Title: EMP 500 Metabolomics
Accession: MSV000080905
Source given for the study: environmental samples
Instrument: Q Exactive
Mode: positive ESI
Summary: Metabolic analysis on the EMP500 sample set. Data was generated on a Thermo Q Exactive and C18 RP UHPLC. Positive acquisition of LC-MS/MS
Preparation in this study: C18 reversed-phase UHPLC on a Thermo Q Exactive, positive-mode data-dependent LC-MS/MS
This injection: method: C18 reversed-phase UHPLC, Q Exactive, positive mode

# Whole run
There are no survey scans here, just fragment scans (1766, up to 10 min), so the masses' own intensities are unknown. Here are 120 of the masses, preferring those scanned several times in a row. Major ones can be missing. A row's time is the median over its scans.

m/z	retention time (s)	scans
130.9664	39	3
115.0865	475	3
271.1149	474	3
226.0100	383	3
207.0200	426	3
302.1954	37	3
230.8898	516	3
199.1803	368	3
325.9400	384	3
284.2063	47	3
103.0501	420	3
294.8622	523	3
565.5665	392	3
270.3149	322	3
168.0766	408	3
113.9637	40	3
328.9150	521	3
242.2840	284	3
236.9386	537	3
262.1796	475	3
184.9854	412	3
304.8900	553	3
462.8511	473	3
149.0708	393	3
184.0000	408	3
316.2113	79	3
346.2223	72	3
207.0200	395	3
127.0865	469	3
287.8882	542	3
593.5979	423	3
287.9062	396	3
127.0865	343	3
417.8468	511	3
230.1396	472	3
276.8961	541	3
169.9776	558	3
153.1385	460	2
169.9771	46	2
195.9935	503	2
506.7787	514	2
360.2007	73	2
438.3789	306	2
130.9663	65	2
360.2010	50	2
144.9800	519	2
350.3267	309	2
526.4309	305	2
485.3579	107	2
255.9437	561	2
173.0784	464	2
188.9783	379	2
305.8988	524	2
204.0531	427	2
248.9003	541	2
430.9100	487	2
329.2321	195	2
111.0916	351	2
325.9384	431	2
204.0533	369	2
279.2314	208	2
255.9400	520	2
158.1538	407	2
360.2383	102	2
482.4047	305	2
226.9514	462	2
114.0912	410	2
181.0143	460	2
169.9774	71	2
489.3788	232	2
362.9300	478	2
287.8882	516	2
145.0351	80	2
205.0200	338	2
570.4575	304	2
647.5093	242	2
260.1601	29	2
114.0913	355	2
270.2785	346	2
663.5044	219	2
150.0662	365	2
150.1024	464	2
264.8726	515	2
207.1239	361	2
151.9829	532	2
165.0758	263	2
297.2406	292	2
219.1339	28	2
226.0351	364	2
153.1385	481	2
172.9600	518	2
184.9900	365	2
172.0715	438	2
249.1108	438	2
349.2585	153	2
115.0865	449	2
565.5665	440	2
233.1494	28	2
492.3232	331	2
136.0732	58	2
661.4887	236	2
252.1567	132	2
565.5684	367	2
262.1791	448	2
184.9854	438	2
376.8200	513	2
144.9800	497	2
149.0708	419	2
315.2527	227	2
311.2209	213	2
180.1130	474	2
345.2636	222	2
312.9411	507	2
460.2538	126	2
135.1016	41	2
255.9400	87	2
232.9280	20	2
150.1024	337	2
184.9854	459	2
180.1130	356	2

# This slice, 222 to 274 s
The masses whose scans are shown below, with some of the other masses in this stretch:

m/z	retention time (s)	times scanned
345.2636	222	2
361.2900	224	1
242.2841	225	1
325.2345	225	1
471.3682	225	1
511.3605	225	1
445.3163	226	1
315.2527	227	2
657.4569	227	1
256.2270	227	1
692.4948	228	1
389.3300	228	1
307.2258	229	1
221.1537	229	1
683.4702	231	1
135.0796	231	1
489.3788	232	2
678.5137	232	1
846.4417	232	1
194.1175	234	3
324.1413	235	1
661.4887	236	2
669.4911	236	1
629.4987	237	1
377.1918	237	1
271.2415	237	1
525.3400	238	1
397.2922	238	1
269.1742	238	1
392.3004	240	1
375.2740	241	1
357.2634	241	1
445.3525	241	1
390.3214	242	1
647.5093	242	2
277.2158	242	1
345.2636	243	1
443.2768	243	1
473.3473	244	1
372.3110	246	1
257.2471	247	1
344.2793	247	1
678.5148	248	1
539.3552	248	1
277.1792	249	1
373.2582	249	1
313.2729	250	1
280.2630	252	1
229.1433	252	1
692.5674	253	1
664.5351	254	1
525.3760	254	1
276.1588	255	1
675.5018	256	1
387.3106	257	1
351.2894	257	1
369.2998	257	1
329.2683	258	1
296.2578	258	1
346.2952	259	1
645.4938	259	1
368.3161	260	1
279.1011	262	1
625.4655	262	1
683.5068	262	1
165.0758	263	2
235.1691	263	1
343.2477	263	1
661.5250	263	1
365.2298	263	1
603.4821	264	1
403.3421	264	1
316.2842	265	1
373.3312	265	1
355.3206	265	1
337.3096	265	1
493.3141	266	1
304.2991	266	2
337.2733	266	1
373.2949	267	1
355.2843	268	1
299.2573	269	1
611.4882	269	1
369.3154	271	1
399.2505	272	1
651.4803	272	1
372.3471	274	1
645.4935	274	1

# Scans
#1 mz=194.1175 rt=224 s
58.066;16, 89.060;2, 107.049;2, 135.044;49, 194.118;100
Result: Ion C11H16NO2+, likely [M]+ of C11H16NO2; structure open.
Annotated peaks: 58.066 C3H8N+; 107.049 C7H7O+; 135.044 C8H7O2+; 194.118 C11H16NO2+ precursor
Structure candidates for C11H16NO2 [M]+, most likely first: (4-carboxyphenyl)methyl-trimethylazanium, C[N+](C)(C)Cc1ccc(C(=O)O)cc1, p=0.57; (3-carboxyphenyl)methyl-trimethylazanium, C[N+](C)(C)Cc1cccc(C(=O)O)c1, p=0.06; not listed, p=0.37

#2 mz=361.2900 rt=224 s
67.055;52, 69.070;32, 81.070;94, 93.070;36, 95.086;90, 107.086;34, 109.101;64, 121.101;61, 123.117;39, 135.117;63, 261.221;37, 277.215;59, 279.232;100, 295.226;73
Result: Low-mass fragments fit 135.117 C10H15+, 123.117 C9H15+, 121.101 C9H13+, 109.101 C8H13+, 107.086 C8H11+, 95.086 C7H11+, 93.070 C7H9+, 81.070 C6H9+, 69.070 C5H9+, 67.055 C5H7+.

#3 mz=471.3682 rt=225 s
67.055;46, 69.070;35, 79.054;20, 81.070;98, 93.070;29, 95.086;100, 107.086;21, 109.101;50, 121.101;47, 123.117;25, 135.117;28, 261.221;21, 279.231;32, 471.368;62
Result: Ion C27H51O6+, likely [M+H]+ of C27H50O6; structure open.
Annotated peaks: 67.055 C5H7+; 69.070 C5H9+; 79.054 C6H7+; 81.070 C6H9+; 93.070 C7H9+; 95.086 C7H11+; 107.086 C8H11+; 109.101 C8H13+; 121.101 C9H13+; 123.117 C9H15+; 135.117 C10H15+; 279.231 C18H31O2+; 471.368 C27H51O6+ precursor

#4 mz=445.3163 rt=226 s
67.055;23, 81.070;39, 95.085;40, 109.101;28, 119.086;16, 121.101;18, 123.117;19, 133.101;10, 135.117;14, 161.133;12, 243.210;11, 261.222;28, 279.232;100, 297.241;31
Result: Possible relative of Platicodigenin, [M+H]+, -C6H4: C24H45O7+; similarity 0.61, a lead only. Tentative formulas, best first: C24H45O7+, score 0.62; C25H41N4O3+, score 0.15. If right, neutral C24H44O7, [M+H]+. Assuming C24H45O7+: assigned ions: 297.241 C18H33O3+, 279.232 C18H31O2+, 243.210 C18H27+, 161.133 C12H17+, 135.117 C10H15+, 133.101 C10H13+, 123.117 C9H15+, 121.101 C9H13+, 119.086 C9H11+, 109.101 C8H13+, 95.085 C7H11+, 81.070 C6H9+, 67.055 C5H7+.

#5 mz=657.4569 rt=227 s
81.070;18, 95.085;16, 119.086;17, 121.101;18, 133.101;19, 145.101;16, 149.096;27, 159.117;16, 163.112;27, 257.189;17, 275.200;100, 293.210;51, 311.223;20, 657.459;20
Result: Composition C36H65O10+; not identified further.
Annotated peaks: 81.070 C6H9+; 95.085 C7H11+; 119.086 C9H11+; 121.101 C9H13+; 133.101 C10H13+; 145.101 C11H13+; 149.096 C10H13O+; 159.117 C12H15+; 163.112 C11H15O+; 257.189 C18H25O+; 275.200 C18H27O2+; 293.210 C18H29O3+; 311.223 C18H31O4+; 657.459 C36H65O10+ precursor

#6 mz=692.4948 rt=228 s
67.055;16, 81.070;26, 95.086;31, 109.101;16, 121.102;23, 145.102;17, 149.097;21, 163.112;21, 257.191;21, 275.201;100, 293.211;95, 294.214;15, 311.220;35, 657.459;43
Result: Mass differences fit H2O + NH3 to 657.459. Low-mass fragments fit 163.112 C11H15O+, 149.097 C10H13O+, 145.102 C11H13+, 121.102 C9H13+, 109.101 C8H13+, 95.086 C7H11+, 81.070 C6H9+, 67.055 C5H7+.

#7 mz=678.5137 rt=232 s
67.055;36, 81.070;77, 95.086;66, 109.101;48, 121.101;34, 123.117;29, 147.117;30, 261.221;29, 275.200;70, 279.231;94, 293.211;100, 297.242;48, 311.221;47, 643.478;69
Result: Ion C36H72NO10+, likely [2M+NH4]+ of C18H34O5; structure open. This ion alone may not settle the call.
Annotated peaks: 67.055 C5H7+; 81.070 C6H9+; 95.086 C7H11+; 109.101 C8H13+; 121.101 C9H13+; 123.117 C9H15+; 147.117 C11H15+; 261.221 C18H29O+; 275.200 C18H27O2+; 279.231 C18H31O2+; 293.211 C18H29O3+; 297.242 C18H33O3+; 311.221 C18H31O4+; 643.478 C36H67O9+

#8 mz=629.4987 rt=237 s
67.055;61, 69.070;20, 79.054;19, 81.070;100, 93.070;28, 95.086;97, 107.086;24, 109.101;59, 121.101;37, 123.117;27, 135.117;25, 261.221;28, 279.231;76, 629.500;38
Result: Composition C36H69O8+; not identified further. Class: Fatty Acyls.
Annotated peaks: 67.055 C5H7+; 69.070 C5H9+; 79.054 C6H7+; 81.070 C6H9+; 93.070 C7H9+; 95.086 C7H11+; 107.086 C8H11+; 109.101 C8H13+; 121.101 C9H13+; 123.117 C9H15+; 135.117 C10H15+; 261.221 C18H29O+; 279.231 C18H31O2+; 629.500 C36H69O8+ precursor

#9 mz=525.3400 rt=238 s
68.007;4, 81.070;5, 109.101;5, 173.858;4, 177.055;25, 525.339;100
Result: Tentative composition C27H50NaO8+. This ion alone may not settle the call.
Annotated peaks: 81.070 C6H9+; 109.101 C8H13+; 177.055 C10H9O3+; 525.339 C27H50NaO8+ precursor

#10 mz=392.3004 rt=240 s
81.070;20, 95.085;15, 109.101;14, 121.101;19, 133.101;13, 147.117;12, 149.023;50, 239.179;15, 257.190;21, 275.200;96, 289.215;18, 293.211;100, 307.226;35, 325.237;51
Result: Ion C20H42NO6+, likely [M+NH4]+ of C20H38O6; structure open.
Annotated peaks: 81.070 C6H9+; 95.085 C7H11+; 109.101 C8H13+; 121.101 C9H13+; 133.101 C10H13+; 147.117 C11H15+; 275.200 C18H27O2+; 289.215 C19H29O2+; 293.211 C18H29O3+; 307.226 C19H31O3+; 325.237 C19H33O4+
Structure candidates for C20H38O6 [M+NH4]+, most likely first: Dimethyl (+/-)-phloionate, COC(=O)CCCCCCCC(O)C(O)CCCCCCCC(=O)OC, p=0.20; not listed, p=0.80

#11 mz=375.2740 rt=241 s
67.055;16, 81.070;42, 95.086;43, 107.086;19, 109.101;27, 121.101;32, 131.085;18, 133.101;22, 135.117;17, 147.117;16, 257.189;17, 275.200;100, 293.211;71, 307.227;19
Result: Comes out with scan 10, and the two masses fit one molecule, C20H38O6, as [M+NH4]+ there and [M+H]+ here. So this ion is probably C20H39O6+.
Annotated peaks: 67.055 C5H7+; 81.070 C6H9+; 95.086 C7H11+; 107.086 C8H11+; 109.101 C8H13+; 121.101 C9H13+; 131.085 C10H11+; 133.101 C10H13+; 135.117 C10H15+; 147.117 C11H15+; 257.189 C18H25O+; 275.200 C18H27O2+; 293.211 C18H29O3+; 307.227 C19H31O3+
Structure candidates for C20H38O6 [M+H]+, most likely first: Dimethyl (+/-)-phloionate, COC(=O)CCCCCCCC(O)C(O)CCCCCCCC(=O)OC, p=0.12; CCOC(=O)CCCCCCCC(O)C(O)CCCCCCCC(=O)O (in silico), p=0.06; not listed, p=0.82

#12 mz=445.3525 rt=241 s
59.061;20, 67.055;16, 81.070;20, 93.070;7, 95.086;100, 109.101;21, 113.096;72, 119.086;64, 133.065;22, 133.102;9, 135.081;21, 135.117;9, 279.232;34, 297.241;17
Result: Tentative formulas, best first: C25H49O6+, score 0.49; C26H45N4O2+, score 0.09. Low-mass fragments fit 135.117 C10H15+, 133.102 C10H13+, 119.086 C9H11+, 109.101 C8H13+, 95.086 C7H11+, 93.070 C7H9+, 81.070 C6H9+, 67.055 C5H7+, 59.061 C2H7N2+.

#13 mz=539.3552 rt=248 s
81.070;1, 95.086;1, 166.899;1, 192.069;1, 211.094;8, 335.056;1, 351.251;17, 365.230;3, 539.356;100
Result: Ion C28H52NaO8+, likely [M+Na]+ of C28H52O8; structure open. Class: Fatty Acyls.
Annotated peaks: 81.070 C6H9+; 95.086 C7H11+; 211.094 C9H16NaO4+; 351.251 C19H36NaO4+; 365.230 C19H34NaO5+; 539.356 C28H52NaO8+ precursor

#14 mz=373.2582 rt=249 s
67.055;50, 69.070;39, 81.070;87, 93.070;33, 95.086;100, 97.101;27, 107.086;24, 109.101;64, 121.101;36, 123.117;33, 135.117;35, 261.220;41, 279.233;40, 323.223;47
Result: Ion C20H37O6+, likely [M+H]+ of C20H36O6; structure open. Class: Fatty Acyls.
Annotated peaks: 67.055 C5H7+; 69.070 C5H9+; 81.070 C6H9+; 93.070 C7H9+; 95.086 C7H11+; 97.101 C7H13+; 107.086 C8H11+; 109.101 C8H13+; 121.101 C9H13+; 123.117 C9H15+; 135.117 C10H15+; 261.220 C18H29O+; 279.233 C18H31O2+; 323.223 C19H31O4+

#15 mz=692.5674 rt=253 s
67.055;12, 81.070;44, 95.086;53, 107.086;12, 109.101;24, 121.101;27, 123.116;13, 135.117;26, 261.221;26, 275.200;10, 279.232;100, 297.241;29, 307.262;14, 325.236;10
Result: Tentative composition C38H78NO9+.
Annotated peaks: 67.055 C5H7+; 81.070 C6H9+; 95.086 C7H11+; 107.086 C8H11+; 109.101 C8H13+; 121.101 C9H13+; 123.116 C9H15+; 135.117 C10H15+; 261.221 C18H29O+; 275.200 C18H27O2+; 279.232 C18H31O2+; 297.241 C18H33O3+; 307.262 C20H35O2+; 325.236 C19H33O4+

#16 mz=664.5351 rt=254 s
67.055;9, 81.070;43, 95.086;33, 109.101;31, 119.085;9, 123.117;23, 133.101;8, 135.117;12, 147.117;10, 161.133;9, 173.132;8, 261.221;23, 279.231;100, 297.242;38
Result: Ion C36H74NO9+, likely [M+NH4]+ of C36H70O9; structure open. Class: Fatty Acyls.
Annotated peaks: 67.055 C5H7+; 81.070 C6H9+; 95.086 C7H11+; 109.101 C8H13+; 119.085 C9H11+; 123.117 C9H15+; 133.101 C10H13+; 135.117 C10H15+; 147.117 C11H15+; 161.133 C12H17+; 173.132 C13H17+; 261.221 C18H29O+; 279.231 C18H31O2+; 297.242 C18H33O3+

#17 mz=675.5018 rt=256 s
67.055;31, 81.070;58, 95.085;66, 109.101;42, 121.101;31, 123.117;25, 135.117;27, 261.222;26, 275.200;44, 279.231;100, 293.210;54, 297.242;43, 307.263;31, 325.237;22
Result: Tentative formulas, best first: C37H71O10+, score 0.12. Low-mass fragments fit 135.117 C10H15+, 123.117 C9H15+, 121.101 C9H13+, 109.101 C8H13+, 95.085 C7H11+, 81.070 C6H9+, 67.055 C5H7+.

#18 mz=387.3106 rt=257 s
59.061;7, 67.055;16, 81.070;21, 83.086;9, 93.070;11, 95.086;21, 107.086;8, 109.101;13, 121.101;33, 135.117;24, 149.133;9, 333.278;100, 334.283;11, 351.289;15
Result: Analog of 13,14-dihydro Prostaglandin F1-alpha (CCCCCC(O)CCC1C(O)CC(O)C1CCCCCCC(=O)O); mass difference +28.0313, +C2H4. Formula C22H42O5, [M+H]+. The formula is firmer than the structure.
Annotated peaks: 67.055 C5H7+; 81.070 C6H9+; 83.086 C6H11+; 93.070 C7H9+; 95.086 C7H11+; 107.086 C8H11+; 109.101 C8H13+; 121.101 C9H13+; 135.117 C10H15+; 149.133 C11H17+; 333.278 C22H37O2+; 351.289 C22H39O3+

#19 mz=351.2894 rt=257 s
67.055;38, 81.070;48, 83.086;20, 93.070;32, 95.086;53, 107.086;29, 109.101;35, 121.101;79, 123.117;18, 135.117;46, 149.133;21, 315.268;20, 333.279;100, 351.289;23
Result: Comes out with scan 18, and the two masses fit one molecule, C22H42O5, as [M+H]+ there and [M+H-2H2O]+ here. So this ion is probably C22H39O3+.
Annotated peaks: 67.055 C5H7+; 81.070 C6H9+; 83.086 C6H11+; 93.070 C7H9+; 95.086 C7H11+; 107.086 C8H11+; 109.101 C8H13+; 121.101 C9H13+; 123.117 C9H15+; 135.117 C10H15+; 149.133 C11H17+; 315.268 C22H35O+; 333.279 C22H37O2+; 351.289 C22H39O3+ precursor

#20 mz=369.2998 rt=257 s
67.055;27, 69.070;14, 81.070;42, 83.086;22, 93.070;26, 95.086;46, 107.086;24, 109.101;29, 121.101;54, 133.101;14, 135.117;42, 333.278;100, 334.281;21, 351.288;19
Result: Appears at about the same time as scan 18, and together they fit one molecule, C22H42O5, as [M+H]+ there and [M+H-H2O]+ here. So this ion is probably C22H41O4+.
Annotated peaks: 67.055 C5H7+; 69.070 C5H9+; 81.070 C6H9+; 83.086 C6H11+; 93.070 C7H9+; 95.086 C7H11+; 107.086 C8H11+; 109.101 C8H13+; 121.101 C9H13+; 133.101 C10H13+; 135.117 C10H15+; 333.278 C22H37O2+

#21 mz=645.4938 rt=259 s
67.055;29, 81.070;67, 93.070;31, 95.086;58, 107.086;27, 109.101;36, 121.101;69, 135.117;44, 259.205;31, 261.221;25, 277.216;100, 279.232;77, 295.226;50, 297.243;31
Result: Tentative formulas, best first: C36H69O9+, score 0.51. If right, neutral C36H68O9, [M+H]+. Assuming C36H69O9+: fragments: 297.243 C18H33O3+, 295.226 C18H31O3+, 279.232 C18H31O2+, 277.216 C18H29O2+, 261.221 C18H29O+, 259.205 C18H27O+, 135.117 C10H15+, 121.101 C9H13+, 109.101 C8H13+, 107.086 C8H11+, 95.086 C7H11+, 93.070 C7H9+, 81.070 C6H9+, 67.055 C5H7+.

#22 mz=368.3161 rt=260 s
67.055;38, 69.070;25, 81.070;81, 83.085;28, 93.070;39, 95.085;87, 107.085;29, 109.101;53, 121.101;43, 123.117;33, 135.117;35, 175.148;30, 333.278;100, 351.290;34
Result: Tentatively the lipid FA 20:1 amide of glycine (C22H41NO3, [M+H]+).
Annotated peaks: 67.055 C5H7+; 69.070 C5H9+; 81.070 C6H9+; 83.085 C6H11+; 93.070 C7H9+; 95.085 C7H11+; 107.085 C8H11+; 109.101 C8H13+; 121.101 C9H13+; 123.117 C9H15+; 135.117 C10H15+; 175.148 C13H19+; 333.278 C22H37O2+; 351.290 C22H39O3+

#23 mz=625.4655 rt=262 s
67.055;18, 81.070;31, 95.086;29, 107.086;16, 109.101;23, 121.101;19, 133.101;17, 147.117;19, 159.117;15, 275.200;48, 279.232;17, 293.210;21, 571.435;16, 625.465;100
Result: Tentative formulas, best first: C36H65O8+, score 0.47. Mass differences fit 3 H2O to 571.435. Low-mass fragments fit 159.117 C12H15+, 147.117 C11H15+, 133.101 C10H13+, 121.101 C9H13+, 109.101 C8H13+, 107.086 C8H11+, 95.086 C7H11+, 81.070 C6H9+, 67.055 C5H7+.

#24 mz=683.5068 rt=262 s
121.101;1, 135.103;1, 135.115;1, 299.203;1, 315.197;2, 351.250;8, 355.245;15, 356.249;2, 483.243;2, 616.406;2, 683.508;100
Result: Tentative formulas, best first: C37H72NaO9+, score 0.22. Low-mass fragments fit 121.101 C9H13+.

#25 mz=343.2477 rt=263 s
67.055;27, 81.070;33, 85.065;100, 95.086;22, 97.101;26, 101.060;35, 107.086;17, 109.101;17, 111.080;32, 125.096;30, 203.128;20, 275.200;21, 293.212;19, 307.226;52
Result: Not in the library, but it fragments like FA 18:2;O offset by +46.0055 = +CH2O2. That gives C19H34O5 ([M+H]+). The scaffold is a hypothesis.
Annotated peaks: 67.055 C5H7+; 81.070 C6H9+; 85.065 C5H9O+; 95.086 C7H11+; 97.101 C7H13+; 101.060 C5H9O2+; 107.086 C8H11+; 109.101 C8H13+; 111.080 C7H11O+; 125.096 C8H13O+; 307.226 C19H31O3+

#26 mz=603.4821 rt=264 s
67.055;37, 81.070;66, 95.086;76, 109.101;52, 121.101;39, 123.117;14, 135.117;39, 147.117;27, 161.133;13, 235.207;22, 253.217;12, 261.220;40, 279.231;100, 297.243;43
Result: Ion C34H67O8+, likely [M+H]+ of C34H66O8; structure open. Class: Fatty Acyls.
Annotated peaks: 67.055 C5H7+; 81.070 C6H9+; 95.086 C7H11+; 109.101 C8H13+; 121.101 C9H13+; 123.117 C9H15+; 135.117 C10H15+; 147.117 C11H15+; 161.133 C12H17+; 235.207 C16H27O+; 253.217 C16H29O2+; 261.220 C18H29O+; 279.231 C18H31O2+; 297.243 C18H33O3+

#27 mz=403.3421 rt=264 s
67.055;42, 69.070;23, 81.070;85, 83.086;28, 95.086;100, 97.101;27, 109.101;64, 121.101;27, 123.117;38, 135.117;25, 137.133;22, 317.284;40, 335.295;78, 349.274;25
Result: Tentative formulas, best first: C23H47O5+, score 0.60. If right, neutral C23H46O5, [M+H]+. Assuming C23H47O5+: assigned ions: 335.295 C22H39O2+, 317.284 C22H37O+, 137.133 C10H17+, 135.117 C10H15+, 123.117 C9H15+, 121.101 C9H13+, 109.101 C8H13+, 97.101 C7H13+, 95.086 C7H11+, 83.086 C6H11+, 81.070 C6H9+, 69.070 C5H9+, 67.055 C5H7+.

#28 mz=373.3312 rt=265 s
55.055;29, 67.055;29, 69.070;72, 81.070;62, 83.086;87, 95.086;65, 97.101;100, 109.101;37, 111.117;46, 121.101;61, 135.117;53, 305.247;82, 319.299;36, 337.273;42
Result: [M+H]+ of C22H44O4; a weak lead is 11,14-dihydroxydocosanoic acid, CCCCCCCCC(O)CCC(O)CCCCCCCCCC(=O)O or something close to it. Class: Fatty Acyls.
Annotated peaks: 55.055 C4H7+; 67.055 C5H7+; 69.070 C5H9+; 81.070 C6H9+; 83.086 C6H11+; 95.086 C7H11+; 97.101 C7H13+; 109.101 C8H13+; 111.117 C8H15+; 121.101 C9H13+; 135.117 C10H15+; 319.299 C22H39O+

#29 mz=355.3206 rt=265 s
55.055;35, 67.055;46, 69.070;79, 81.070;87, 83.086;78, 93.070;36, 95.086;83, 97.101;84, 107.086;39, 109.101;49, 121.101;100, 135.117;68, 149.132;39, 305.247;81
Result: Appears at about the same time as scan 28, and together they fit one molecule, C22H44O4, as [M+H]+ there and [M+H-H2O]+ here. That would make the ion C22H43O3+.
Annotated peaks: 55.055 C4H7+; 67.055 C5H7+; 69.070 C5H9+; 81.070 C6H9+; 83.086 C6H11+; 93.070 C7H9+; 95.086 C7H11+; 97.101 C7H13+; 107.086 C8H11+; 109.101 C8H13+; 121.101 C9H13+; 135.117 C10H15+; 149.132 C11H17+

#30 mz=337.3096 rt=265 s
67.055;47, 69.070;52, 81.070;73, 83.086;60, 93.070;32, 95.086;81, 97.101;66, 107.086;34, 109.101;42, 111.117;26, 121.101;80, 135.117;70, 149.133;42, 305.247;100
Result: Elutes with scan 28, and the two masses fit one molecule, C22H44O4, as [M+H]+ there and [M+H-2H2O]+ here. The ion is then C22H41O2+.
Annotated peaks: 67.055 C5H7+; 69.070 C5H9+; 81.070 C6H9+; 83.086 C6H11+; 93.070 C7H9+; 95.086 C7H11+; 97.101 C7H13+; 107.086 C8H11+; 109.101 C8H13+; 111.117 C8H15+; 121.101 C9H13+; 135.117 C10H15+; 149.133 C11H17+

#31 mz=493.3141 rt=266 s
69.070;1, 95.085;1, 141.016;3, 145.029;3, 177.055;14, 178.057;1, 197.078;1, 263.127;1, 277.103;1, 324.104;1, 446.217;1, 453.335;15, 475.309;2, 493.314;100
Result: Low-mass fragments fit 95.085 C7H11+, 69.070 C5H9+.

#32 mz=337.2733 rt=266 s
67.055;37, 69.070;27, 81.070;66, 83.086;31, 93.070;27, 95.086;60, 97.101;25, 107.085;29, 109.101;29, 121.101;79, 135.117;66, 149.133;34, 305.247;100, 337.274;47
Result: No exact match. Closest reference: FA 18:1;O methyl ester ([M+H-H2O]+ 295.2632), shifted by +42.0106 (+C2H2O). That gives C21H37O3+. Treat the relationship as a lead only.
Annotated peaks: 67.055 C5H7+; 69.070 C5H9+; 81.070 C6H9+; 83.086 C6H11+; 93.070 C7H9+; 95.086 C7H11+; 97.101 C7H13+; 107.085 C8H11+; 109.101 C8H13+; 121.101 C9H13+; 135.117 C10H15+; 149.133 C11H17+; 305.247 C20H33O2+; 337.274 C21H37O3+ precursor

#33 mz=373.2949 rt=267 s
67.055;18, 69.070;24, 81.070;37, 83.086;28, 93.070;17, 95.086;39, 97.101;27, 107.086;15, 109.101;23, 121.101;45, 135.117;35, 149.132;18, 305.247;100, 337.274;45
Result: Tentatively the lipid MG 18:1;O (C21H40O5, [M+H]+).
Annotated peaks: 67.055 C5H7+; 69.070 C5H9+; 81.070 C6H9+; 83.086 C6H11+; 93.070 C7H9+; 95.086 C7H11+; 97.101 C7H13+; 107.086 C8H11+; 109.101 C8H13+; 121.101 C9H13+; 135.117 C10H15+; 149.132 C11H17+; 305.247 C20H33O2+; 337.274 C21H37O3+

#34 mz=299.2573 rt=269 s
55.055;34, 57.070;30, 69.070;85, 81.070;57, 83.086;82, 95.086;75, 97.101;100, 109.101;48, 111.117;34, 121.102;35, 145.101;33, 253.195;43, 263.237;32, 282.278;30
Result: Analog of FA 18:2; mass difference +18.0106, +H2O. Ion formula C18H35O3+. Reads as water added: a hydrated form, or a less dehydrated ion of the same compound. The link is tentative.
Annotated peaks: 57.070 C4H9+; 69.070 C5H9+; 81.070 C6H9+; 83.086 C6H11+; 95.086 C7H11+; 97.101 C7H13+; 109.101 C8H13+; 111.117 C8H15+; 121.102 C9H13+; 263.237 C18H31O+

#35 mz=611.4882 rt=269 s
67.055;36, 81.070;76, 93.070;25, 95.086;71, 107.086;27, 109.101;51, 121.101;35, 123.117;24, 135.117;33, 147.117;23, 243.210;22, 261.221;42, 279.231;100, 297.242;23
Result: Tentative composition C36H67O7+.
Annotated peaks: 67.055 C5H7+; 81.070 C6H9+; 93.070 C7H9+; 95.086 C7H11+; 107.086 C8H11+; 109.101 C8H13+; 121.101 C9H13+; 123.117 C9H15+; 135.117 C10H15+; 147.117 C11H15+; 243.210 C18H27+; 261.221 C18H29O+; 279.231 C18H31O2+; 297.242 C18H33O3+
Structure candidates for C36H68O8 [M+H-H2O]+, most likely first: CCCCCC=CCC(O)C(O)CCCCCCCC(=O)OC(CCCCCCCC(=O)O)C(O)CCCCCCCCO (in silico), p=0.07; CCCCCC=CCC(O)C(O)CCCCCCCC(=O)OC(CCCCCCCC(=O)O)C(O)CC(O)CCCCCC (in silico), p=0.06; not listed, p=0.87

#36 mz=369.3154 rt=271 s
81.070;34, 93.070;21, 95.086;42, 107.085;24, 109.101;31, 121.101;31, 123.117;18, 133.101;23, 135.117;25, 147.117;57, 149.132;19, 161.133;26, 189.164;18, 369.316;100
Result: Composition C26H41O+; not identified further.
Annotated peaks: 81.070 C6H9+; 93.070 C7H9+; 95.086 C7H11+; 107.085 C8H11+; 109.101 C8H13+; 121.101 C9H13+; 123.117 C9H15+; 133.101 C10H13+; 135.117 C10H15+; 147.117 C11H15+; 149.132 C11H17+; 161.133 C12H17+; 189.164 C14H21+; 369.316 C26H41O+ precursor

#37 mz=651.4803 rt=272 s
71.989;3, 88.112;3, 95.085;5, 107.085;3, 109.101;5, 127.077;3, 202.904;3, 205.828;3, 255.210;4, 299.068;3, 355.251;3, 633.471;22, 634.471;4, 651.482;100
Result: Tentative formulas, best first: C33H67N2O10+, score 0.21. Mass differences fit H2O to 633.471. Low-mass fragments fit 109.101 C8H13+, 107.085 C8H11+, 95.085 C7H11+, 88.112 C5H14N+.

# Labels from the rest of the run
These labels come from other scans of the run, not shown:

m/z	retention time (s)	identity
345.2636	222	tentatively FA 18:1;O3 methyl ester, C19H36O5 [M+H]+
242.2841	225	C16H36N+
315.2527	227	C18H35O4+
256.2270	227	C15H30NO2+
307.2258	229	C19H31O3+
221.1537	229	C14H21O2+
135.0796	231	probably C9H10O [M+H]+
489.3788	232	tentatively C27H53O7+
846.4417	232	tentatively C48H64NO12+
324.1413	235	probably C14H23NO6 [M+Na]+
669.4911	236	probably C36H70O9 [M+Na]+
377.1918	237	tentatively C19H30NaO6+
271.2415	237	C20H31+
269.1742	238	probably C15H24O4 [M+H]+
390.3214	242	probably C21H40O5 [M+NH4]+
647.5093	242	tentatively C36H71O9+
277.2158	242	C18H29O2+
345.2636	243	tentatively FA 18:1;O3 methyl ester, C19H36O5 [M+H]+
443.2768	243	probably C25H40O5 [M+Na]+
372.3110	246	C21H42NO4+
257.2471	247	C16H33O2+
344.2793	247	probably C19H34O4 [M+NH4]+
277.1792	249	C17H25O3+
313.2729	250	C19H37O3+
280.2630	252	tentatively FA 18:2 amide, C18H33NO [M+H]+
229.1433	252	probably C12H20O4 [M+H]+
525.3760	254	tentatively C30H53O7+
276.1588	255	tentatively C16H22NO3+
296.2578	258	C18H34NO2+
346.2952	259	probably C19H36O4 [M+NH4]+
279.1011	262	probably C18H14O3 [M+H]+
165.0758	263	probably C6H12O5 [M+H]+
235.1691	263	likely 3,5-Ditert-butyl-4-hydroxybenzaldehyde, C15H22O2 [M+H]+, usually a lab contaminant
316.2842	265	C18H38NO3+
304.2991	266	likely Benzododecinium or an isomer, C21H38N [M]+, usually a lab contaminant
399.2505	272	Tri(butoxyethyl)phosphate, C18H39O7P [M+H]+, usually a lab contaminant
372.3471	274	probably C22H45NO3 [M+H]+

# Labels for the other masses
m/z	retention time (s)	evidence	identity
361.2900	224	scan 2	not assigned
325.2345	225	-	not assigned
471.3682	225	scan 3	probably C27H50O6 [M+H]+
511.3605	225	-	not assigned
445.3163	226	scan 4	not assigned
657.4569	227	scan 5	C36H65O10+
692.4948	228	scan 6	not assigned
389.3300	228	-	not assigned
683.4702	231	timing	probably [2M+Na]+ of the molecule that gives 678.5137 (C18H34O5)
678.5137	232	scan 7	probably C18H34O5 [2M+NH4]+
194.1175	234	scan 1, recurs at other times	probably C11H16NO2 [M]+ (perhaps background, or a peak's tail)
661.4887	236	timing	probably [2M+H]+ of the molecule that gives 678.5137 (C18H34O5)
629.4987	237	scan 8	C36H69O8+
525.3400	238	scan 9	tentatively C27H50NaO8+
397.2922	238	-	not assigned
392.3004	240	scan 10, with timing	probably [M+NH4]+ of the molecule that gives 375.2740 (C20H38O6)
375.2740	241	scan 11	probably C20H38O6 [M+H]+
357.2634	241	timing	probably [M+H-H2O]+ of the molecule that gives 375.2740 (C20H38O6)
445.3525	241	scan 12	not assigned
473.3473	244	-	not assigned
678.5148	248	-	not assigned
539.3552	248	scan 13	probably C28H52O8 [M+Na]+
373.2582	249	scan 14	probably C20H36O6 [M+H]+
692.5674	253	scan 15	tentatively C38H78NO9+
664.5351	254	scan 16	probably C36H70O9 [M+NH4]+
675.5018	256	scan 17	not assigned
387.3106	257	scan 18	probably C22H42O5 [M+H]+
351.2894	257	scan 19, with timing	probably [M+H-NH3]+ of the molecule that gives 368.3161 (tentatively FA 20:1 amide of glycine)
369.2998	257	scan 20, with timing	probably [M+H-H2O]+ of the molecule that gives 387.3106 (C22H42O5)
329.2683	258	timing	probably [M+H]+ of the molecule that gives 346.2952 (C19H36O4)
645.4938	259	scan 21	not assigned
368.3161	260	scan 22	tentatively FA 20:1 amide of glycine, C22H41NO3 [M+H]+
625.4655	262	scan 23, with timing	probably [M+Na]+ of the molecule that gives 603.4821 (C34H66O8)
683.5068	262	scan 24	not assigned
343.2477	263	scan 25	probably C19H34O5 [M+H]+
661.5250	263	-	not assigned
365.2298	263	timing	probably [M+Na]+ of the molecule that gives 343.2477 (C19H34O5)
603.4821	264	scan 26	probably C34H66O8 [M+H]+
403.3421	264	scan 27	not assigned
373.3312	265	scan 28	tentatively 11,14-dihydroxydocosanoic acid or an isomer, C22H44O4 [M+H]+
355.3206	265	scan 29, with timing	probably [M+H-H2O]+ of the molecule that gives 373.3312 (tentatively 11,14-dihydroxydocosanoic acid or an isomer)
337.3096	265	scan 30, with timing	probably [M+H-2H2O]+ of the molecule that gives 373.3312 (tentatively 11,14-dihydroxydocosanoic acid or an isomer)
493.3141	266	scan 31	not assigned
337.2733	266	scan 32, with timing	probably [M+H-2H2O]+ of the molecule that gives 373.2949 (tentatively MG 18:1;O)
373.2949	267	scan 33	tentatively MG 18:1;O, C21H40O5 [M+H]+
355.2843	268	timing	probably [M+H-H2O]+ of the molecule that gives 373.2949 (tentatively MG 18:1;O)
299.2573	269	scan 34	C18H35O3+
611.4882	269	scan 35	tentatively C36H67O7+
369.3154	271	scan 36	C26H41O+
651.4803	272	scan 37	not assigned
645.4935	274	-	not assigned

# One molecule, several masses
- At 232 s, 3 masses probably come from one molecule, C18H34O5: 678.5137 [2M+NH4]+, 661.4887 [2M+H]+ and 683.4702 [2M+Na]+.
- At 241 s, 3 masses probably come from one molecule, C20H38O6: 375.2740 [M+H]+, 392.3004 [M+NH4]+ and 357.2634 [M+H-H2O]+.
- At 257 s, 2 masses probably come from one molecule, C22H42O5: 387.3106 [M+H]+ and 369.2998 [M+H-H2O]+.
- At 259 s, 2 masses probably come from one molecule, C19H36O4: 346.2952 [M+NH4]+ and 329.2683 [M+H]+.
- At 260 s, 2 masses probably come from one molecule, tentatively FA 20:1 amide of glycine (C22H41NO3): 368.3161 [M+H]+ and 351.2894 [M+H-NH3]+.
- At 263 s, 2 masses probably come from one molecule, C19H34O5: 343.2477 [M+H]+ and 365.2298 [M+Na]+.
- At 264 s, 2 masses probably come from one molecule, C34H66O8: 603.4821 [M+H]+ and 625.4655 [M+Na]+.
- At 265 s, 3 masses probably come from one molecule, tentatively 11,14-dihydroxydocosanoic acid or an isomer (C22H44O4): 373.3312 [M+H]+, 355.3206 [M+H-H2O]+ and 337.3096 [M+H-2H2O]+.
- At 267 s, 3 masses probably come from one molecule, tentatively MG 18:1;O (C21H40O5): 373.2949 [M+H]+, 355.2843 [M+H-H2O]+ and 337.2733 [M+H-2H2O]+.